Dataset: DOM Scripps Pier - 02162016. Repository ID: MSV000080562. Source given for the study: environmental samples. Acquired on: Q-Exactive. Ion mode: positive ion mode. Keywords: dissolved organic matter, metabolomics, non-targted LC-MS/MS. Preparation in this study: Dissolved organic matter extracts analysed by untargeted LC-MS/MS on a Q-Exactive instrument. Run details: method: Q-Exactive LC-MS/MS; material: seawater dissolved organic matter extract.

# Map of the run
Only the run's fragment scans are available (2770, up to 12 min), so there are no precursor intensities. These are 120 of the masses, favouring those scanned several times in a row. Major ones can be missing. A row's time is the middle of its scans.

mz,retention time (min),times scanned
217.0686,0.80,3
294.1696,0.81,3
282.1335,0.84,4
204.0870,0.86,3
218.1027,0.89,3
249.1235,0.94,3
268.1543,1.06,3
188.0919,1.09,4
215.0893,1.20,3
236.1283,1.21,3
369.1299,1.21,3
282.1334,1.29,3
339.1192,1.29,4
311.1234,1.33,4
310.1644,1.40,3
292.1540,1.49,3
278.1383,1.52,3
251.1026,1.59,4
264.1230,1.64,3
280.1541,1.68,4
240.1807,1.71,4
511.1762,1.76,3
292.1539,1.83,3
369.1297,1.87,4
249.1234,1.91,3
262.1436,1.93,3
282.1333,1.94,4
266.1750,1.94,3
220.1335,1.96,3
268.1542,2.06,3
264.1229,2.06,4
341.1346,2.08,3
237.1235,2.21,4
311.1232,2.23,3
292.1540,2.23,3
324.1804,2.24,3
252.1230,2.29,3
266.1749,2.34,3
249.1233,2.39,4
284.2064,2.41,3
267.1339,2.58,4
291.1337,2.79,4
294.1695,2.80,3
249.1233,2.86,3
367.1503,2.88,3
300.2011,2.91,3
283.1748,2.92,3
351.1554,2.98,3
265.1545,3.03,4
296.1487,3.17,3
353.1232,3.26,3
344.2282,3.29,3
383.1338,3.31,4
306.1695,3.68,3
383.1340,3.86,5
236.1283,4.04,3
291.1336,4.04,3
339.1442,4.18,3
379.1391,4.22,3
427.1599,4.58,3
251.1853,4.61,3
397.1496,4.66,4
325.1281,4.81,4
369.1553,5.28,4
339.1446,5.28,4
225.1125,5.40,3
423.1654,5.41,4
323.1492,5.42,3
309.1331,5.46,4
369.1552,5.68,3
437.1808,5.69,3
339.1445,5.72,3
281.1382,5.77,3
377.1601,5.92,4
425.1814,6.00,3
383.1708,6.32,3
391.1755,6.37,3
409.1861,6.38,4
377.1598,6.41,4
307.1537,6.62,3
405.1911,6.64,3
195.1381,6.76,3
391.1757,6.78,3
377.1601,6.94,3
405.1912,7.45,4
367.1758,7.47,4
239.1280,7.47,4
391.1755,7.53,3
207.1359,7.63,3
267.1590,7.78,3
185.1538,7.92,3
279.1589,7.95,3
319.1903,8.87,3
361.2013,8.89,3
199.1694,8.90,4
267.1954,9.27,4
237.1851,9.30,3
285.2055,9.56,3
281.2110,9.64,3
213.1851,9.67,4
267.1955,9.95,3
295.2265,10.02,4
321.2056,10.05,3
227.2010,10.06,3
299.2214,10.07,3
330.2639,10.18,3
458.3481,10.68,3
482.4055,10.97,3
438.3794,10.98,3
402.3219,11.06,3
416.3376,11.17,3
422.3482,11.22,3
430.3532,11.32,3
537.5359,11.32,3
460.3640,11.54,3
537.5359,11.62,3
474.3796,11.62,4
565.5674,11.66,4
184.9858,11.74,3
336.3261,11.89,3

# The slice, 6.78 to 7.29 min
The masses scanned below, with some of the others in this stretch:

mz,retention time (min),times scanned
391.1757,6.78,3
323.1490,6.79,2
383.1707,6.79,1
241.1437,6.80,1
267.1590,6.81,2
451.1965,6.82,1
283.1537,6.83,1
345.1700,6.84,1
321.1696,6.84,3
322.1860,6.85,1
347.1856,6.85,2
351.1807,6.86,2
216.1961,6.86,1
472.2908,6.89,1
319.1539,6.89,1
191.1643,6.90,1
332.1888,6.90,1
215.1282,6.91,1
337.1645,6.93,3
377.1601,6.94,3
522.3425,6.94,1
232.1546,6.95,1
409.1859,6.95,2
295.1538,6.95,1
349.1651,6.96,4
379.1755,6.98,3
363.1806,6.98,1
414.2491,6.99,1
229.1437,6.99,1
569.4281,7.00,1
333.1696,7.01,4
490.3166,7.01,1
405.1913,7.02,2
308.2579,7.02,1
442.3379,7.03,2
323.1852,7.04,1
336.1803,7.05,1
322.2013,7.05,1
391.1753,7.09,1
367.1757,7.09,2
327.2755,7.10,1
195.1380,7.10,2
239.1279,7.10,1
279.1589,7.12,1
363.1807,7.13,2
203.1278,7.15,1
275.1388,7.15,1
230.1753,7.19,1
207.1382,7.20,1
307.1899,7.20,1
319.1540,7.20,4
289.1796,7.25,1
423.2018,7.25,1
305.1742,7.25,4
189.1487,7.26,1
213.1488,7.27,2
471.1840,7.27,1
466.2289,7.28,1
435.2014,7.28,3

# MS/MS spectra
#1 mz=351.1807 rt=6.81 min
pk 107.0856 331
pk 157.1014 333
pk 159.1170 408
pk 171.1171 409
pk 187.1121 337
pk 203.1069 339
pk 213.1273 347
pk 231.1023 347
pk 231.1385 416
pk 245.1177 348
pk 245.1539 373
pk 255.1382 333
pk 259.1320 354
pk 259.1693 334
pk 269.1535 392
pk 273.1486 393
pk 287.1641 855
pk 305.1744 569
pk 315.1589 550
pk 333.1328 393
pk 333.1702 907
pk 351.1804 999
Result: Ion C19H27O6+, likely [M+H]+ of C19H26O6; structure open.
Fragment ions:
  m/z 351.1804 C19H27O6+ precursor
  m/z 333.1702 C19H25O5+ loss of H2O
  m/z 315.1589 C19H23O4+ loss of 2 H2O
  m/z 305.1744 C18H25O4+ loss of CH2O2
  m/z 287.1641 C18H23O3+ loss of CH2O2 + H2O
  m/z 273.1486 C17H21O3+ loss of C2H6O3
  m/z 269.1535 C18H21O2+
  m/z 259.1693 C17H23O2+ loss of C2H4O4
  m/z 255.1382 C17H19O2+
  m/z 245.1539 C16H21O2+ loss of C3H6O4
  m/z 245.1177 C15H17O3+ loss of C4H10O3
  m/z 231.1385 C15H19O2+ loss of C4H8O4
  m/z 231.1023 C14H15O3+ loss of C5H12O3
  m/z 213.1273 C15H17O+ loss of C4H10O5
  m/z 203.1069 C13H15O2+ loss of C6H12O4
  m/z 187.1121 C13H15O+ loss of C6H12O5
  m/z 171.1171 C13H15+ loss of C6H12O6
  m/z 159.1170 C12H15+ loss of C7H12O6
  m/z 157.1014 C12H13+ loss of C7H14O6
  m/z 107.0856 C8H11+

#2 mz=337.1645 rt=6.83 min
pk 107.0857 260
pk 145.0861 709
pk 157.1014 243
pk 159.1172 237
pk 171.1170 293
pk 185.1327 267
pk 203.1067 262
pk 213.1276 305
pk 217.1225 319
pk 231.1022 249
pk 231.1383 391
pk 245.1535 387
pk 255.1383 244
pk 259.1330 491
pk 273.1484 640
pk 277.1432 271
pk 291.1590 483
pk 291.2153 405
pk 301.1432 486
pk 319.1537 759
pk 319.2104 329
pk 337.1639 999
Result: Ion C18H25O6+, likely [M+H]+ of C18H24O6; structure open.
Fragment ions:
  m/z 337.1639 C18H25O6+ precursor
  m/z 319.1537 C18H23O5+ loss of H2O
  m/z 301.1432 C18H21O4+ loss of 2 H2O
  m/z 291.1590 C17H23O4+ loss of CH2O2
  m/z 277.1432 C16H21O4+ loss of C2H4O2
  m/z 273.1484 C17H21O3+ loss of CH2O2 + H2O
  m/z 259.1330 C16H19O3+ loss of C2H6O3
  m/z 255.1383 C17H19O2+
  m/z 245.1535 C16H21O2+ loss of C2H4O4
  m/z 231.1383 C15H19O2+ loss of C3H6O4
  m/z 231.1022 C14H15O3+ loss of C4H10O3
  m/z 217.1225 C14H17O2+ loss of C4H8O4
  m/z 213.1276 C15H17O+ loss of C3H8O5
  m/z 203.1067 C13H15O2+ loss of C5H10O4
  m/z 185.1327 C14H17+ loss of C4H8O6
  m/z 171.1170 C13H15+ loss of C5H10O6
  m/z 159.1172 C12H15+ loss of C6H10O6
  m/z 157.1014 C12H13+ loss of C6H12O6
  m/z 145.0861 C7H13O3+ loss of C11H12O3
  m/z 107.0857 C8H11+

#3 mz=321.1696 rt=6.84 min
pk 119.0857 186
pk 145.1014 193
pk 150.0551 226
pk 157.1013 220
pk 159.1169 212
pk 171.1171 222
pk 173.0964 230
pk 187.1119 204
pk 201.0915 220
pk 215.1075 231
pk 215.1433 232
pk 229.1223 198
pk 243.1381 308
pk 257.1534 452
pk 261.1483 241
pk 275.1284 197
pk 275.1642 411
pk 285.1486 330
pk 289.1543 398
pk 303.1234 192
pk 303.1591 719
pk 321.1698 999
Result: The ion is C18H25O5+.
Fragment ions:
  m/z 321.1698 C18H25O5+ precursor
  m/z 303.1591 C18H23O4+ loss of H2O
  m/z 285.1486 C18H21O3+ loss of 2 H2O
  m/z 275.1642 C17H23O3+ loss of CH2O2
  m/z 275.1284 C16H19O4+ loss of C2H6O
  m/z 261.1483 C16H21O3+ loss of C2H4O2
  m/z 257.1534 C17H21O2+ loss of CH2O2 + H2O
  m/z 243.1381 C16H19O2+ loss of C2H6O3
  m/z 229.1223 C15H17O2+ loss of C3H8O3
  m/z 215.1433 C15H19O+ loss of C3H6O4
  m/z 215.1075 C14H15O2+ loss of C4H10O3
  m/z 201.0915 C13H13O2+ loss of C5H12O3
  m/z 187.1119 C13H15O+ loss of C5H10O4
  m/z 173.0964 C12H13O+ loss of C6H12O4
  m/z 171.1171 C13H15+ loss of C5H10O5
  m/z 159.1169 C12H15+ loss of C6H10O5
  m/z 157.1013 C12H13+ loss of C6H12O5
  m/z 145.1014 C11H13+ loss of C7H12O5
  m/z 119.0857 C9H11+

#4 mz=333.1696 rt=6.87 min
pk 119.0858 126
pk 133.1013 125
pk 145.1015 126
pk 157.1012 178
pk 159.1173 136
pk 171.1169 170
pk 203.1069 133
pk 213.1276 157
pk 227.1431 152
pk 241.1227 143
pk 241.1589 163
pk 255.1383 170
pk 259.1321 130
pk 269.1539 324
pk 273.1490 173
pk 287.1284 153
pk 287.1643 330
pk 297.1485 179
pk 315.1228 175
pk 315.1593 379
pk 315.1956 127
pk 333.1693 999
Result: The ion is C19H25O5+.
Fragment ions:
  m/z 333.1693 C19H25O5+ precursor
  m/z 315.1593 C19H23O4+ loss of H2O
  m/z 297.1485 C19H21O3+ loss of 2 H2O
  m/z 287.1643 C18H23O3+ loss of CH2O2
  m/z 287.1284 C17H19O4+ loss of C2H6O
  m/z 273.1490 C17H21O3+ loss of C2H4O2
  m/z 269.1539 C18H21O2+ loss of CH2O2 + H2O
  m/z 259.1321 C16H19O3+ loss of C3H6O2
  m/z 255.1383 C17H19O2+ loss of C2H6O3
  m/z 241.1589 C17H21O+ loss of C2H4O4
  m/z 241.1227 C16H17O2+ loss of C3H8O3
  m/z 227.1431 C16H19O+ loss of C3H6O4
  m/z 213.1276 C15H17O+ loss of C4H8O4
  m/z 203.1069 C13H15O2+ loss of C6H10O3
  m/z 171.1169 C13H15+ loss of C6H10O5
  m/z 159.1173 C12H15+ loss of C7H10O5
  m/z 157.1012 C12H13+ loss of C7H12O5
  m/z 145.1015 C11H13+ loss of C8H12O5
  m/z 133.1013 C10H13+
  m/z 119.0858 C9H11+

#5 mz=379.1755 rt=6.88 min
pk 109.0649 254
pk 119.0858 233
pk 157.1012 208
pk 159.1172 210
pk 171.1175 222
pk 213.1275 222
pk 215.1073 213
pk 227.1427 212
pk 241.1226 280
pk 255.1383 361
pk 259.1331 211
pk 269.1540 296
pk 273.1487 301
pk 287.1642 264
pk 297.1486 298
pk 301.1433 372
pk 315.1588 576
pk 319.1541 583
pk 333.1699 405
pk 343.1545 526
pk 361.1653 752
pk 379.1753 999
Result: Ion C20H27O7+, likely [M+H]+ of C20H26O7; structure open.
Fragment ions:
  m/z 379.1753 C20H27O7+ precursor
  m/z 361.1653 C20H25O6+ loss of H2O
  m/z 343.1545 C20H23O5+ loss of 2 H2O
  m/z 333.1699 C19H25O5+ loss of CH2O2
  m/z 319.1541 C18H23O5+ loss of C2H4O2
  m/z 315.1588 C19H23O4+ loss of CH2O2 + H2O
  m/z 301.1433 C18H21O4+ loss of C2H6O3
  m/z 297.1486 C19H21O3+
  m/z 287.1642 C18H23O3+ loss of C2H4O4
  m/z 273.1487 C17H21O3+ loss of C3H6O4
  m/z 269.1540 C18H21O2+ loss of C2H6O5
  m/z 259.1331 C16H19O3+ loss of C4H8O4
  m/z 255.1383 C17H19O2+ loss of C3H8O5
  m/z 241.1226 C16H17O2+ loss of C4H10O5
  m/z 227.1427 C16H19O+ loss of C4H8O6
  m/z 215.1073 C14H15O2+ loss of C6H12O5
  m/z 213.1275 C15H17O+ loss of C5H10O6
  m/z 171.1175 C13H15+
  m/z 159.1172 C12H15+
  m/z 157.1012 C12H13+
  m/z 119.0858 C9H11+
  m/z 109.0649 C7H9O+

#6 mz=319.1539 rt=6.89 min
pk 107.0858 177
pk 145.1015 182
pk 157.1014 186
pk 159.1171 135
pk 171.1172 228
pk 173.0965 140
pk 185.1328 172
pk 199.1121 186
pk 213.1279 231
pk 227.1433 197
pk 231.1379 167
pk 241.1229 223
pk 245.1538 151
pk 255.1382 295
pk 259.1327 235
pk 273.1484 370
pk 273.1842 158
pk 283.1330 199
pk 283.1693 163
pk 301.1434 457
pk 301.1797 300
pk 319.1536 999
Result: The ion is C18H23O5+.
Fragment ions:
  m/z 319.1536 C18H23O5+ precursor
  m/z 301.1434 C18H21O4+ loss of H2O
  m/z 283.1330 C18H19O3+ loss of 2 H2O
  m/z 273.1484 C17H21O3+ loss of CH2O2
  m/z 259.1327 C16H19O3+ loss of C2H4O2
  m/z 255.1382 C17H19O2+ loss of CH2O2 + H2O
  m/z 245.1538 C16H21O2+ loss of C2H2O3
  m/z 241.1229 C16H17O2+ loss of C2H6O3
  m/z 231.1379 C15H19O2+ loss of C3H4O3
  m/z 227.1433 C16H19O+ loss of C2H4O4
  m/z 213.1279 C15H17O+ loss of C3H6O4
  m/z 199.1121 C14H15O+ loss of C4H8O4
  m/z 185.1328 C14H17+ loss of C4H6O5
  m/z 173.0965 C12H13O+ loss of C6H10O4
  m/z 171.1172 C13H15+ loss of C5H8O5
  m/z 159.1171 C12H15+ loss of C6H8O5
  m/z 157.1014 C12H13+ loss of C6H10O5
  m/z 145.1015 C11H13+ loss of C7H10O5
  m/z 107.0858 C8H11+

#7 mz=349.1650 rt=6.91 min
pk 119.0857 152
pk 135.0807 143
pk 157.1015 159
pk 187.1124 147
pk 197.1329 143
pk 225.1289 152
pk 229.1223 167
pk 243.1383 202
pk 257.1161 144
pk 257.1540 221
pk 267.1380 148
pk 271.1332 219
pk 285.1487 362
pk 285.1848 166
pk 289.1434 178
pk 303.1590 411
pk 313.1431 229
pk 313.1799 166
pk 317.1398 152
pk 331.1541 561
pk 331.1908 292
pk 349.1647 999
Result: The ion is C19H25O6+.
Fragment ions:
  m/z 349.1647 C19H25O6+ precursor
  m/z 331.1541 C19H23O5+ loss of H2O
  m/z 317.1398 C18H21O5+ loss of CH4O
  m/z 313.1431 C19H21O4+ loss of 2 H2O
  m/z 303.1590 C18H23O4+ loss of CH2O2
  m/z 289.1434 C17H21O4+ loss of C2H4O2
  m/z 285.1487 C18H21O3+ loss of CH2O2 + H2O
  m/z 271.1332 C17H19O3+ loss of C2H6O3
  m/z 267.1380 C18H19O2+
  m/z 257.1540 C17H21O2+ loss of C2H4O4
  m/z 243.1383 C16H19O2+ loss of C3H6O4
  m/z 229.1223 C15H17O2+ loss of C4H8O4
  m/z 197.1329 C15H17+ loss of C4H8O6
  m/z 187.1124 C13H15O+ loss of C6H10O5
  m/z 157.1015 C12H13+ loss of C7H12O6
  m/z 135.0807 C9H11O+
  m/z 119.0857 C9H11+

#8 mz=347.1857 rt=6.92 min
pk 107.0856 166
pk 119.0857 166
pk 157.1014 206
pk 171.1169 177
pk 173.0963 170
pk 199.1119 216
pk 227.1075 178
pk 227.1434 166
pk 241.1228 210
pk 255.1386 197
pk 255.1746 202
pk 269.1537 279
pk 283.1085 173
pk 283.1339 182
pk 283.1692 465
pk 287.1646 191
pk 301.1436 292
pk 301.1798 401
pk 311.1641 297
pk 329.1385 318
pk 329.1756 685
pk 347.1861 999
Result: The ion is C20H27O5+.
Fragment ions:
  m/z 347.1861 C20H27O5+ precursor
  m/z 329.1756 C20H25O4+ loss of H2O
  m/z 311.1641 C20H23O3+ loss of 2 H2O
  m/z 301.1798 C19H25O3+ loss of CH2O2
  m/z 301.1436 C18H21O4+ loss of C2H6O
  m/z 287.1646 C18H23O3+ loss of C2H4O2
  m/z 283.1692 C19H23O2+ loss of CH2O2 + H2O
  m/z 283.1339 C18H19O3+
  m/z 269.1537 C18H21O2+ loss of C2H6O3
  m/z 255.1746 C18H23O+ loss of C2H4O4
  m/z 255.1386 C17H19O2+ loss of C3H8O3
  m/z 241.1228 C16H17O2+ loss of C4H10O3
  m/z 227.1434 C16H19O+ loss of C4H8O4
  m/z 227.1075 C15H15O2+ loss of C5H12O3
  m/z 199.1119 C14H15O+ loss of C6H12O4
  m/z 173.0963 C12H13O+ loss of C8H14O4
  m/z 171.1169 C13H15+ loss of C7H12O5
  m/z 157.1014 C12H13+ loss of C8H14O5
  m/z 119.0857 C9H11+
  m/z 107.0856 C8H11+

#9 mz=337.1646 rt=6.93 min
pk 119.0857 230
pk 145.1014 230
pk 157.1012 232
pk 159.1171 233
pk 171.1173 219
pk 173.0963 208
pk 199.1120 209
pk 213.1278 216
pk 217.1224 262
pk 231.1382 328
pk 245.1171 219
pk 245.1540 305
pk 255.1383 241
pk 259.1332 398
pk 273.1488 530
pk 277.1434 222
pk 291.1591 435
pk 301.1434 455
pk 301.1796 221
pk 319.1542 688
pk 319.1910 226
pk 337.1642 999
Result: Ion C18H25O6+, likely [M+H]+ of C18H24O6; structure open.
Fragment ions:
  m/z 337.1642 C18H25O6+ precursor
  m/z 319.1542 C18H23O5+ loss of H2O
  m/z 301.1434 C18H21O4+ loss of 2 H2O
  m/z 291.1591 C17H23O4+ loss of CH2O2
  m/z 277.1434 C16H21O4+ loss of C2H4O2
  m/z 273.1488 C17H21O3+ loss of CH2O2 + H2O
  m/z 259.1332 C16H19O3+ loss of C2H6O3
  m/z 255.1383 C17H19O2+
  m/z 245.1540 C16H21O2+ loss of C2H4O4
  m/z 245.1171 C15H17O3+ loss of C3H8O3
  m/z 231.1382 C15H19O2+ loss of C3H6O4
  m/z 217.1224 C14H17O2+ loss of C4H8O4
  m/z 213.1278 C15H17O+ loss of C3H8O5
  m/z 199.1120 C14H15O+ loss of C4H10O5
  m/z 173.0963 C12H13O+ loss of C6H12O5
  m/z 171.1173 C13H15+ loss of C5H10O6
  m/z 159.1171 C12H15+ loss of C6H10O6
  m/z 157.1012 C12H13+ loss of C6H12O6
  m/z 145.1014 C11H13+ loss of C7H12O6
  m/z 119.0857 C9H11+

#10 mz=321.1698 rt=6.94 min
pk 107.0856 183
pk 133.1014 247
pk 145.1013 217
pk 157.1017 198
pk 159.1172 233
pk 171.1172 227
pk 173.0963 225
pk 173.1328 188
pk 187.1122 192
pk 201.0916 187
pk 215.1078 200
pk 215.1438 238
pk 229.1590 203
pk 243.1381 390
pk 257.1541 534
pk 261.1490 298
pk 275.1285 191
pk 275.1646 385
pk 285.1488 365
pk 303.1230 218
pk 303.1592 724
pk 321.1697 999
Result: Ion C18H25O5+, likely [M+H]+ of C18H24O5; structure open.
Fragment ions:
  m/z 321.1697 C18H25O5+ precursor
  m/z 303.1592 C18H23O4+ loss of H2O
  m/z 285.1488 C18H21O3+ loss of 2 H2O
  m/z 275.1646 C17H23O3+ loss of CH2O2
  m/z 275.1285 C16H19O4+ loss of C2H6O
  m/z 261.1490 C16H21O3+ loss of C2H4O2
  m/z 257.1541 C17H21O2+ loss of CH2O2 + H2O
  m/z 243.1381 C16H19O2+ loss of C2H6O3
  m/z 229.1590 C16H21O+ loss of C2H4O4
  m/z 215.1438 C15H19O+ loss of C3H6O4
  m/z 215.1078 C14H15O2+ loss of C4H10O3
  m/z 201.0916 C13H13O2+ loss of C5H12O3
  m/z 187.1122 C13H15O+ loss of C5H10O4
  m/z 173.1328 C13H17+ loss of C5H8O5
  m/z 173.0963 C12H13O+ loss of C6H12O4
  m/z 171.1172 C13H15+ loss of C5H10O5
  m/z 159.1172 C12H15+ loss of C6H10O5
  m/z 157.1017 C12H13+ loss of C6H12O5
  m/z 145.1013 C11H13+ loss of C7H12O5
  m/z 133.1014 C10H13+ loss of C8H12O5
  m/z 107.0856 C8H11+

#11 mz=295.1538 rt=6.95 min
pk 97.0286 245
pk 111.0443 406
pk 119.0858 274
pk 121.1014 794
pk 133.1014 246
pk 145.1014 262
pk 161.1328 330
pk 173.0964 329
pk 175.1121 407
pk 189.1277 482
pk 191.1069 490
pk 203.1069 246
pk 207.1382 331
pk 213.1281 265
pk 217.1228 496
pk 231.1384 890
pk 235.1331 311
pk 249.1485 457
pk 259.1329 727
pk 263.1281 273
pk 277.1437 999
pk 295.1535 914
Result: Ion C16H23O5+, likely [M+H]+ of C16H22O5; structure open.
Fragment ions:
  m/z 295.1535 C16H23O5+ precursor
  m/z 277.1437 C16H21O4+ loss of H2O
  m/z 263.1281 C15H19O4+ loss of CH4O
  m/z 259.1329 C16H19O3+ loss of 2 H2O
  m/z 249.1485 C15H21O3+ loss of CH2O2
  m/z 235.1331 C14H19O3+ loss of C2H4O2
  m/z 231.1384 C15H19O2+ loss of CH2O2 + H2O
  m/z 217.1228 C14H17O2+ loss of C2H6O3
  m/z 213.1281 C15H17O+
  m/z 207.1382 C13H19O2+ loss of C3H4O3
  m/z 203.1069 C13H15O2+ loss of C3H8O3
  m/z 191.1069 C12H15O2+ loss of C4H8O3
  m/z 189.1277 C13H17O+ loss of C3H6O4
  m/z 175.1121 C12H15O+ loss of C4H8O4
  m/z 173.0964 C12H13O+ loss of C4H10O4
  m/z 161.1328 C12H17+ loss of C4H6O5
  m/z 145.1014 C11H13+ loss of C5H10O5
  m/z 133.1014 C10H13+ loss of C6H10O5
  m/z 121.1014 C9H13+ loss of C7H10O5
  m/z 119.0858 C9H11+ loss of C7H12O5
  m/z 111.0443 C6H7O2+ loss of C10H16O3
  m/z 97.0286 C5H5O2+ loss of C11H18O3

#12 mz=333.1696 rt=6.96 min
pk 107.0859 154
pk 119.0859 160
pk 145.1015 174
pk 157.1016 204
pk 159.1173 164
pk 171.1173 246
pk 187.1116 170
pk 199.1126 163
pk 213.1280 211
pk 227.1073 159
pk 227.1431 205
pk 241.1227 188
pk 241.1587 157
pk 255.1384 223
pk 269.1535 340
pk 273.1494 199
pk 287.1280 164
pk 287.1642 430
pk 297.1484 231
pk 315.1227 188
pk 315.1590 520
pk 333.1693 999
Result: The ion is C19H25O5+.
Fragment ions:
  m/z 333.1693 C19H25O5+ precursor
  m/z 315.1590 C19H23O4+ loss of H2O
  m/z 297.1484 C19H21O3+ loss of 2 H2O
  m/z 287.1642 C18H23O3+ loss of CH2O2
  m/z 287.1280 C17H19O4+ loss of C2H6O
  m/z 273.1494 C17H21O3+ loss of C2H4O2
  m/z 269.1535 C18H21O2+ loss of CH2O2 + H2O
  m/z 255.1384 C17H19O2+ loss of C2H6O3
  m/z 241.1587 C17H21O+ loss of C2H4O4
  m/z 241.1227 C16H17O2+ loss of C3H8O3
  m/z 227.1431 C16H19O+ loss of C3H6O4
  m/z 227.1073 C15H15O2+ loss of C4H10O3
  m/z 213.1280 C15H17O+ loss of C4H8O4
  m/z 199.1126 C14H15O+ loss of C5H10O4
  m/z 187.1116 C13H15O+ loss of C6H10O4
  m/z 171.1173 C13H15+ loss of C6H10O5
  m/z 159.1173 C12H15+ loss of C7H10O5
  m/z 157.1016 C12H13+ loss of C7H12O5
  m/z 145.1015 C11H13+ loss of C8H12O5
  m/z 119.0859 C9H11+
  m/z 107.0859 C8H11+

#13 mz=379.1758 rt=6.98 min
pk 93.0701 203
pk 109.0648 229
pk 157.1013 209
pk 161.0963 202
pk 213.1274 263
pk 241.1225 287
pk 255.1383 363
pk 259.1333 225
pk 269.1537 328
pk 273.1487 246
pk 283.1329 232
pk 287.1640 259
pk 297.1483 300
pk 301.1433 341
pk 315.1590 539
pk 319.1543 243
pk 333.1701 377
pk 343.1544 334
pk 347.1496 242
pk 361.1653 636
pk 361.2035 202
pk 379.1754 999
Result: Ion C20H27O7+, likely [M+H]+ of C20H26O7; structure open.
Fragment ions:
  m/z 379.1754 C20H27O7+ precursor
  m/z 361.1653 C20H25O6+ loss of H2O
  m/z 347.1496 C19H23O6+ loss of CH4O
  m/z 343.1544 C20H23O5+ loss of 2 H2O
  m/z 333.1701 C19H25O5+ loss of CH2O2
  m/z 319.1543 C18H23O5+ loss of C2H4O2
  m/z 315.1590 C19H23O4+ loss of CH2O2 + H2O
  m/z 301.1433 C18H21O4+ loss of C2H6O3
  m/z 297.1483 C19H21O3+
  m/z 287.1640 C18H23O3+ loss of C2H4O4
  m/z 283.1329 C18H19O3+
  m/z 273.1487 C17H21O3+ loss of C3H6O4
  m/z 269.1537 C18H21O2+ loss of C2H6O5
  m/z 259.1333 C16H19O3+ loss of C4H8O4
  m/z 255.1383 C17H19O2+ loss of C3H8O5
  m/z 241.1225 C16H17O2+ loss of C4H10O5
  m/z 213.1274 C15H17O+ loss of C5H10O6
  m/z 161.0963 C11H13O+
  m/z 157.1013 C12H13+
  m/z 109.0648 C7H9O+
  m/z 93.0701 C7H9+

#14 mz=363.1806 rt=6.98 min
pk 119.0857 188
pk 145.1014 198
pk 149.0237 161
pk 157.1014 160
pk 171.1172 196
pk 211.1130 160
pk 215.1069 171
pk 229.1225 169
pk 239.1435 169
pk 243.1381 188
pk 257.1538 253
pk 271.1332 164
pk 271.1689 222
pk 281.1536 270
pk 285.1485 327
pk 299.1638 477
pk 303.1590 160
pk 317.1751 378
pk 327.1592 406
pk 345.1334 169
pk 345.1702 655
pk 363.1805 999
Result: The ion is C20H27O6+.
Fragment ions:
  m/z 363.1805 C20H27O6+ precursor
  m/z 345.1702 C20H25O5+ loss of H2O
  m/z 327.1592 C20H23O4+ loss of 2 H2O
  m/z 317.1751 C19H25O4+ loss of CH2O2
  m/z 303.1590 C18H23O4+ loss of C2H4O2
  m/z 299.1638 C19H23O3+ loss of CH2O2 + H2O
  m/z 285.1485 C18H21O3+ loss of C2H6O3
  m/z 281.1536 C19H21O2+
  m/z 271.1689 C18H23O2+ loss of C2H4O4
  m/z 271.1332 C17H19O3+ loss of C3H8O3
  m/z 257.1538 C17H21O2+ loss of C3H6O4
  m/z 243.1381 C16H19O2+ loss of C4H8O4
  m/z 239.1435 C17H19O+ loss of C3H8O5
  m/z 229.1225 C15H17O2+ loss of C5H10O4
  m/z 215.1069 C14H15O2+ loss of C6H12O4
  m/z 211.1130 C15H15O+ loss of C5H12O5
  m/z 171.1172 C13H15+ loss of C7H12O6
  m/z 157.1014 C12H13+
  m/z 149.0237 C8H5O3+
  m/z 145.1014 C11H13+
  m/z 119.0857 C9H11+

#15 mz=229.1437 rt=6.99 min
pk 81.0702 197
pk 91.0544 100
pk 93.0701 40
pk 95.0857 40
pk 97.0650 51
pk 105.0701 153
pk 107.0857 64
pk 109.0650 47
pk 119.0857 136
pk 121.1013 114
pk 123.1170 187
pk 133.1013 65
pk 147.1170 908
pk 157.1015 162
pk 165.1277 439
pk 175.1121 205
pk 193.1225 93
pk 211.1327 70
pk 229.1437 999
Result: Tentative: FA 12:2;O2 (C12H20O4, [M+H]+). The places of the oxygens and of any double bond are not determined. Belongs to fatty acid.
Fragment ions:
  m/z 229.1437 C12H21O4+ precursor
  m/z 193.1225 C12H17O2+ loss of 2 H2O
  m/z 175.1121 C12H15O+ loss of 3 H2O
  m/z 165.1277 C11H17O+ loss of CH2O2 + H2O
  m/z 157.1015 C12H13+
  m/z 147.1170 C11H15+
  m/z 133.1013 C10H13+
  m/z 123.1170 C9H15+ loss of C3H6O4
  m/z 121.1013 C9H13+ loss of C3H8O4
  m/z 119.0857 C9H11+
  m/z 109.0650 C7H9O+ loss of C5H12O3
  m/z 107.0857 C8H11+ loss of C4H10O4
  m/z 105.0701 C8H9+
  m/z 97.0650 C6H9O+ loss of C6H12O3
  m/z 95.0857 C7H11+ loss of C5H10O4
  m/z 93.0701 C7H9+ loss of C5H12O4
  m/z 91.0544 C7H7+
  m/z 81.0702 C6H9+ loss of C6H12O4

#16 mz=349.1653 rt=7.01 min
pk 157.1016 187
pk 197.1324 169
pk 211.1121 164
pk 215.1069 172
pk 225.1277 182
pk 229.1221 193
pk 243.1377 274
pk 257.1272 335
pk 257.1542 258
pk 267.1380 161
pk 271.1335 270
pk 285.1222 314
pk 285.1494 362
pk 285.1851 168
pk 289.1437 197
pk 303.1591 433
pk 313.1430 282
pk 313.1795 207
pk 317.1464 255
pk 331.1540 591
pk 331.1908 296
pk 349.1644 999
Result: The ion is C19H25O6+.
Fragment ions:
  m/z 349.1644 C19H25O6+ precursor
  m/z 331.1540 C19H23O5+ loss of H2O
  m/z 313.1430 C19H21O4+ loss of 2 H2O
  m/z 303.1591 C18H23O4+ loss of CH2O2
  m/z 289.1437 C17H21O4+ loss of C2H4O2
  m/z 285.1494 C18H21O3+ loss of CH2O2 + H2O
  m/z 271.1335 C17H19O3+ loss of C2H6O3
  m/z 267.1380 C18H19O2+
  m/z 257.1542 C17H21O2+ loss of C2H4O4
  m/z 243.1377 C16H19O2+ loss of C3H6O4
  m/z 229.1221 C15H17O2+ loss of C4H8O4
  m/z 225.1277 C16H17O+ loss of C3H8O5
  m/z 215.1069 C14H15O2+ loss of C5H10O4
  m/z 211.1121 C15H15O+ loss of C4H10O5
  m/z 197.1324 C15H17+ loss of C4H8O6
  m/z 157.1016 C12H13+ loss of C7H12O6

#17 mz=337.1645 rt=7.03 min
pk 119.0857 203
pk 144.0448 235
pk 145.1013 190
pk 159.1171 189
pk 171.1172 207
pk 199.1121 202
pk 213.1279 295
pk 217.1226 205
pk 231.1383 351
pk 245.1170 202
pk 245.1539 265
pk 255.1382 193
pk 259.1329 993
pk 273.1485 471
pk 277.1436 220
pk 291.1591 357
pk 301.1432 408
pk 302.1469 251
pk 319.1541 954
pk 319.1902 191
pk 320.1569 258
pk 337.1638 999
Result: Ion C18H25O6+, likely [M+H]+ of C18H24O6; structure open.
Fragment ions:
  m/z 337.1638 C18H25O6+ precursor
  m/z 319.1541 C18H23O5+ loss of H2O
  m/z 301.1432 C18H21O4+ loss of 2 H2O
  m/z 291.1591 C17H23O4+ loss of CH2O2
  m/z 277.1436 C16H21O4+ loss of C2H4O2
  m/z 273.1485 C17H21O3+ loss of CH2O2 + H2O
  m/z 259.1329 C16H19O3+ loss of C2H6O3
  m/z 255.1382 C17H19O2+
  m/z 245.1539 C16H21O2+ loss of C2H4O4
  m/z 245.1170 C15H17O3+ loss of C3H8O3
  m/z 231.1383 C15H19O2+ loss of C3H6O4
  m/z 217.1226 C14H17O2+ loss of C4H8O4
  m/z 213.1279 C15H17O+ loss of C3H8O5
  m/z 199.1121 C14H15O+ loss of C4H10O5
  m/z 171.1172 C13H15+ loss of C5H10O6
  m/z 159.1171 C12H15+ loss of C6H10O6
  m/z 145.1013 C11H13+ loss of C7H12O6
  m/z 119.0857 C9H11+

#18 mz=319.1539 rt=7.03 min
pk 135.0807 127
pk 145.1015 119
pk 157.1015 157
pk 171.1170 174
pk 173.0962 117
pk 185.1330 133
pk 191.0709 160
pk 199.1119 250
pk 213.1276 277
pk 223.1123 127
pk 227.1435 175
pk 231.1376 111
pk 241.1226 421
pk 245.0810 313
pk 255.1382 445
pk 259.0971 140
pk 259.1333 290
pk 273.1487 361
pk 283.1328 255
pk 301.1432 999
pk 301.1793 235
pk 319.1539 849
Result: The ion is C18H23O5+.
Fragment ions:
  m/z 319.1539 C18H23O5+ precursor
  m/z 301.1432 C18H21O4+ loss of H2O
  m/z 283.1328 C18H19O3+ loss of 2 H2O
  m/z 273.1487 C17H21O3+ loss of CH2O2
  m/z 259.1333 C16H19O3+ loss of C2H4O2
  m/z 259.0971 C15H15O4+ loss of C3H8O
  m/z 255.1382 C17H19O2+ loss of CH2O2 + H2O
  m/z 245.0810 C14H13O4+ loss of C4H10O
  m/z 241.1226 C16H17O2+ loss of C2H6O3
  m/z 231.1376 C15H19O2+ loss of C3H4O3
  m/z 227.1435 C16H19O+ loss of C2H4O4
  m/z 223.1123 C16H15O+
  m/z 213.1276 C15H17O+ loss of C3H6O4
  m/z 199.1119 C14H15O+ loss of C4H8O4
  m/z 191.0709 C11H11O3+ loss of C7H12O2
  m/z 185.1330 C14H17+ loss of C4H6O5
  m/z 173.0962 C12H13O+ loss of C6H10O4
  m/z 171.1170 C13H15+ loss of C5H8O5
  m/z 157.1015 C12H13+ loss of C6H10O5
  m/z 145.1015 C11H13+ loss of C7H10O5
  m/z 135.0807 C9H11O+ loss of C9H12O4

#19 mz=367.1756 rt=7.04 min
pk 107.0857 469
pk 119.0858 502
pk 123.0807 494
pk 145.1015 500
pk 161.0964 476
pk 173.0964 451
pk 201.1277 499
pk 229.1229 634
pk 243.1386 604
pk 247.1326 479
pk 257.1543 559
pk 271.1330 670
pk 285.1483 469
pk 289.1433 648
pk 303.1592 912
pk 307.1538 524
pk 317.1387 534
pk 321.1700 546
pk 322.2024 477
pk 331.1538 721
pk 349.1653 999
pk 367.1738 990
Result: The ion is C19H27O7+.
Fragment ions:
  m/z 367.1738 C19H27O7+ precursor
  m/z 349.1653 C19H25O6+ loss of H2O
  m/z 331.1538 C19H23O5+ loss of 2 H2O
  m/z 321.1700 C18H25O5+ loss of CH2O2
  m/z 317.1387 C18H21O5+
  m/z 307.1538 C17H23O5+ loss of C2H4O2
  m/z 303.1592 C18H23O4+ loss of CH2O2 + H2O
  m/z 289.1433 C17H21O4+ loss of C2H6O3
  m/z 285.1483 C18H21O3+
  m/z 271.1330 C17H19O3+
  m/z 257.1543 C17H21O2+ loss of C2H6O5
  m/z 247.1326 C15H19O3+ loss of C4H8O4
  m/z 243.1386 C16H19O2+ loss of C3H8O5
  m/z 229.1229 C15H17O2+ loss of C4H10O5
  m/z 201.1277 C14H17O+ loss of C5H10O6
  m/z 173.0964 C12H13O+ loss of C7H14O6
  m/z 161.0964 C11H13O+
  m/z 145.1015 C11H13+
  m/z 123.0807 C8H11O+
  m/z 119.0858 C9H11+
  m/z 107.0857 C8H11+

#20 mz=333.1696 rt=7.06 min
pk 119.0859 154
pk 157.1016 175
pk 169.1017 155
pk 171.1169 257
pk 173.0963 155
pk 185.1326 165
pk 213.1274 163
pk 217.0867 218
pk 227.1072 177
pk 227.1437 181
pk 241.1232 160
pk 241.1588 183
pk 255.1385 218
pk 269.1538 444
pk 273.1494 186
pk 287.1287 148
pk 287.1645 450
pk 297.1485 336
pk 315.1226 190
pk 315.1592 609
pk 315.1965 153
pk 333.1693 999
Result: The ion is C19H25O5+.
Fragment ions:
  m/z 333.1693 C19H25O5+ precursor
  m/z 315.1592 C19H23O4+ loss of H2O
  m/z 297.1485 C19H21O3+ loss of 2 H2O
  m/z 287.1645 C18H23O3+ loss of CH2O2
  m/z 287.1287 C17H19O4+ loss of C2H6O
  m/z 273.1494 C17H21O3+ loss of C2H4O2
  m/z 269.1538 C18H21O2+ loss of CH2O2 + H2O
  m/z 255.1385 C17H19O2+ loss of C2H6O3
  m/z 241.1588 C17H21O+ loss of C2H4O4
  m/z 241.1232 C16H17O2+ loss of C3H8O3
  m/z 227.1437 C16H19O+ loss of C3H6O4
  m/z 227.1072 C15H15O2+ loss of C4H10O3
  m/z 217.0867 C13H13O3+ loss of C6H12O2
  m/z 213.1274 C15H17O+ loss of C4H8O4
  m/z 185.1326 C14H17+ loss of C5H8O5
  m/z 173.0963 C12H13O+ loss of C7H12O4
  m/z 171.1169 C13H15+ loss of C6H10O5
  m/z 169.1017 C13H13+ loss of C6H12O5
  m/z 157.1016 C12H13+ loss of C7H12O5
  m/z 119.0859 C9H11+

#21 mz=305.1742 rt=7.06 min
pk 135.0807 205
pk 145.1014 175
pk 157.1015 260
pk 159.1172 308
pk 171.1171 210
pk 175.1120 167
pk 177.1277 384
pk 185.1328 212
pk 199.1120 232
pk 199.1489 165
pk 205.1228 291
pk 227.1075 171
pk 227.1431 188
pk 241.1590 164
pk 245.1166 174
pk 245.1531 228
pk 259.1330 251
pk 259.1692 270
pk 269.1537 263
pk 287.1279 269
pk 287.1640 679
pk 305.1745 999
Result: The ion is C18H25O4+.
Fragment ions:
  m/z 305.1745 C18H25O4+ precursor
  m/z 287.1640 C18H23O3+ loss of H2O
  m/z 269.1537 C18H21O2+ loss of 2 H2O
  m/z 259.1692 C17H23O2+ loss of CH2O2
  m/z 259.1330 C16H19O3+ loss of C2H6O
  m/z 245.1531 C16H21O2+ loss of C2H4O2
  m/z 245.1166 C15H17O3+ loss of C3H8O
  m/z 241.1590 C17H21O+ loss of CH2O2 + H2O
  m/z 227.1431 C16H19O+ loss of C2H6O3
  m/z 227.1075 C15H15O2+
  m/z 205.1228 C13H17O2+ loss of C5H8O2
  m/z 199.1489 C15H19+ loss of C3H6O4
  m/z 199.1120 C14H15O+ loss of C4H10O3
  m/z 185.1328 C14H17+ loss of C4H8O4
  m/z 177.1277 C12H17O+ loss of C6H8O3
  m/z 175.1120 C12H15O+ loss of C6H10O3
  m/z 171.1171 C13H15+ loss of C5H10O4
  m/z 159.1172 C12H15+ loss of C6H10O4
  m/z 157.1015 C12H13+ loss of C6H12O4
  m/z 145.1014 C11H13+ loss of C7H12O4
  m/z 135.0807 C9H11O+ loss of C9H14O3

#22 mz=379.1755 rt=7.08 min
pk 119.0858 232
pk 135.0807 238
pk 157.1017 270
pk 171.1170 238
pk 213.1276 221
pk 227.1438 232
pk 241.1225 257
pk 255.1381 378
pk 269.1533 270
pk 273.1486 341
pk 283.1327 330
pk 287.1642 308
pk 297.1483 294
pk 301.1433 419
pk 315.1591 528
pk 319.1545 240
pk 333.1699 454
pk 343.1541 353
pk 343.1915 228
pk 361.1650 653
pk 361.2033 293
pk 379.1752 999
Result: Ion C20H27O7+, likely [M+H]+ of C20H26O7; structure open.
Fragment ions:
  m/z 379.1752 C20H27O7+ precursor
  m/z 361.1650 C20H25O6+ loss of H2O
  m/z 343.1541 C20H23O5+ loss of 2 H2O
  m/z 333.1699 C19H25O5+ loss of CH2O2
  m/z 319.1545 C18H23O5+ loss of C2H4O2
  m/z 315.1591 C19H23O4+ loss of CH2O2 + H2O
  m/z 301.1433 C18H21O4+ loss of C2H6O3
  m/z 297.1483 C19H21O3+
  m/z 287.1642 C18H23O3+ loss of C2H4O4
  m/z 283.1327 C18H19O3+
  m/z 273.1486 C17H21O3+ loss of C3H6O4
  m/z 269.1533 C18H21O2+ loss of C2H6O5
  m/z 255.1381 C17H19O2+ loss of C3H8O5
  m/z 241.1225 C16H17O2+ loss of C4H10O5
  m/z 227.1438 C16H19O+ loss of C4H8O6
  m/z 213.1276 C15H17O+ loss of C5H10O6
  m/z 171.1170 C13H15+
  m/z 157.1017 C12H13+
  m/z 135.0807 C9H11O+
  m/z 119.0858 C9H11+

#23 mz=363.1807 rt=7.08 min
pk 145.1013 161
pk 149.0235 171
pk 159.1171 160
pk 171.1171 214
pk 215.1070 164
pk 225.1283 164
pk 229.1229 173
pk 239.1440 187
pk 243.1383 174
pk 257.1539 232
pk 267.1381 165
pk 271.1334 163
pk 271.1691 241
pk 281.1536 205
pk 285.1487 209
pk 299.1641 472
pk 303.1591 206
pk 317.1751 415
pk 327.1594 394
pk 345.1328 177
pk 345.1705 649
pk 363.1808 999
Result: The ion is C20H27O6+.
Fragment ions:
  m/z 363.1808 C20H27O6+ precursor
  m/z 345.1705 C20H25O5+ loss of H2O
  m/z 327.1594 C20H23O4+ loss of 2 H2O
  m/z 317.1751 C19H25O4+ loss of CH2O2
  m/z 303.1591 C18H23O4+ loss of C2H4O2
  m/z 299.1641 C19H23O3+ loss of CH2O2 + H2O
  m/z 285.1487 C18H21O3+ loss of C2H6O3
  m/z 281.1536 C19H21O2+
  m/z 271.1691 C18H23O2+ loss of C2H4O4
  m/z 271.1334 C17H19O3+ loss of C3H8O3
  m/z 267.1381 C18H19O2+
  m/z 257.1539 C17H21O2+ loss of C3H6O4
  m/z 243.1383 C16H19O2+ loss of C4H8O4
  m/z 239.1440 C17H19O+ loss of C3H8O5
  m/z 229.1229 C15H17O2+ loss of C5H10O4
  m/z 225.1283 C16H17O+ loss of C4H10O5
  m/z 215.1070 C14H15O2+ loss of C6H12O4
  m/z 171.1171 C13H15+ loss of C7H12O6
  m/z 159.1171 C12H15+
  m/z 149.0235 C8H5O3+
  m/z 145.1013 C11H13+

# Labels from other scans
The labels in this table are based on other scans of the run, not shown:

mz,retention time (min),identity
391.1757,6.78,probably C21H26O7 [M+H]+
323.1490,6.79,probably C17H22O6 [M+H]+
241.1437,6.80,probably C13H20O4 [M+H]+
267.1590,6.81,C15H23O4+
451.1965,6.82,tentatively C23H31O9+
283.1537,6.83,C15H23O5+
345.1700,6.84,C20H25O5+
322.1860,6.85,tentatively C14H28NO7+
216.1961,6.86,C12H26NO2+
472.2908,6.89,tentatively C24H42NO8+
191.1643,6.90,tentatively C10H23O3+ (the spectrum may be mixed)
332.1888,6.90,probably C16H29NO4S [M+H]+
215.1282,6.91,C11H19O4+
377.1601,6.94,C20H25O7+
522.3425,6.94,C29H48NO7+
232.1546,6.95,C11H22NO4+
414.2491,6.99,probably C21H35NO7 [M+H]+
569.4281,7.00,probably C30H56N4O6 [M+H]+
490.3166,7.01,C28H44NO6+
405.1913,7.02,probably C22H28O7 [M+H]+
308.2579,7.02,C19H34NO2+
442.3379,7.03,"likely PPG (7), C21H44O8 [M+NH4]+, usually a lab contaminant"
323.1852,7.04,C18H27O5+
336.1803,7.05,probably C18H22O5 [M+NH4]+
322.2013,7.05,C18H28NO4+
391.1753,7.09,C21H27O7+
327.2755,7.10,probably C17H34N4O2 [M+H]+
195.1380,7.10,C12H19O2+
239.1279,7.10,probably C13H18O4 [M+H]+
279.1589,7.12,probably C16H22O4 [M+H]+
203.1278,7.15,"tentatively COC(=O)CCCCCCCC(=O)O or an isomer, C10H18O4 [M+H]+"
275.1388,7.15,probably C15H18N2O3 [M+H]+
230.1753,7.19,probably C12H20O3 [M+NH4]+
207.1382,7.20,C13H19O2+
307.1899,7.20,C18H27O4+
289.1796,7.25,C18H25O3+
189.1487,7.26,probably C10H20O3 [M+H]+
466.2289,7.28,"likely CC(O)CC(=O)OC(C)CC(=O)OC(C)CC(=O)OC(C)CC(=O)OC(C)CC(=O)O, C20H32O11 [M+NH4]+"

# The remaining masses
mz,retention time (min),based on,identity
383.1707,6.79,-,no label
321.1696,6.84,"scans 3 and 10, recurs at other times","probably C18H24O5 [M+H]+ (perhaps background, or a peak's tail)"
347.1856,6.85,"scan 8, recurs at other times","C20H27O5+ (perhaps background, or a peak's tail)"
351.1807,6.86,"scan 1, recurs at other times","probably C19H26O6 [M+H]+ (perhaps background, or a peak's tail)"
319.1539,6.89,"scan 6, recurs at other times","C18H23O5+ (perhaps background, or a peak's tail)"
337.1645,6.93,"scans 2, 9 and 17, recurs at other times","probably C18H24O6 [M+H]+ (perhaps background, or a peak's tail)"
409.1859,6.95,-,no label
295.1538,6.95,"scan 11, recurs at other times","probably C16H22O5 [M+H]+ (perhaps background, or a peak's tail)"
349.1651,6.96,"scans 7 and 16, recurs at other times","C19H25O6+ (perhaps background, or a peak's tail)"
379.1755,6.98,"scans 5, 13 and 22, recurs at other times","probably C20H26O7 [M+H]+ (perhaps background, or a peak's tail)"
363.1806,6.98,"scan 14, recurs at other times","C20H27O6+ (perhaps background, or a peak's tail)"
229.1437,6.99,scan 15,"tentatively FA 12:2;O2 or an isomer, C12H20O4 [M+H]+"
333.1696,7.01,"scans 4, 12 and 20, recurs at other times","C19H25O5+ (perhaps background, or a peak's tail)"
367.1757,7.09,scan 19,C19H27O7+
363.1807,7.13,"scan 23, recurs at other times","C20H27O6+ (perhaps background, or a peak's tail)"
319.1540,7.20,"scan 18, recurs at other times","C18H23O5+ (perhaps background, or a peak's tail)"
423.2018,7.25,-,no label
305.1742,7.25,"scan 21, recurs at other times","C18H25O4+ (perhaps background, or a peak's tail)"
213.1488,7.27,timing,probably [M+H]+ of the molecule that gives 230.1753 (C12H20O3)
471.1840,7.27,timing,probably [M+Na]+ of the molecule that gives 466.2289 (C20H32O11)
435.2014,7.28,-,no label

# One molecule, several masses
- At 7.19 min, 2 masses probably come from one molecule, C12H20O3: 230.1753 [M+NH4]+ and 213.1488 [M+H]+.
- At 7.28 min, 2 masses probably come from one molecule, likely CC(O)CC(=O)OC(C)CC(=O)OC(C)CC(=O)OC(C)CC(=O)OC(C)CC(=O)O (C20H32O11): 466.2289 [M+NH4]+ and 471.1840 [M+Na]+.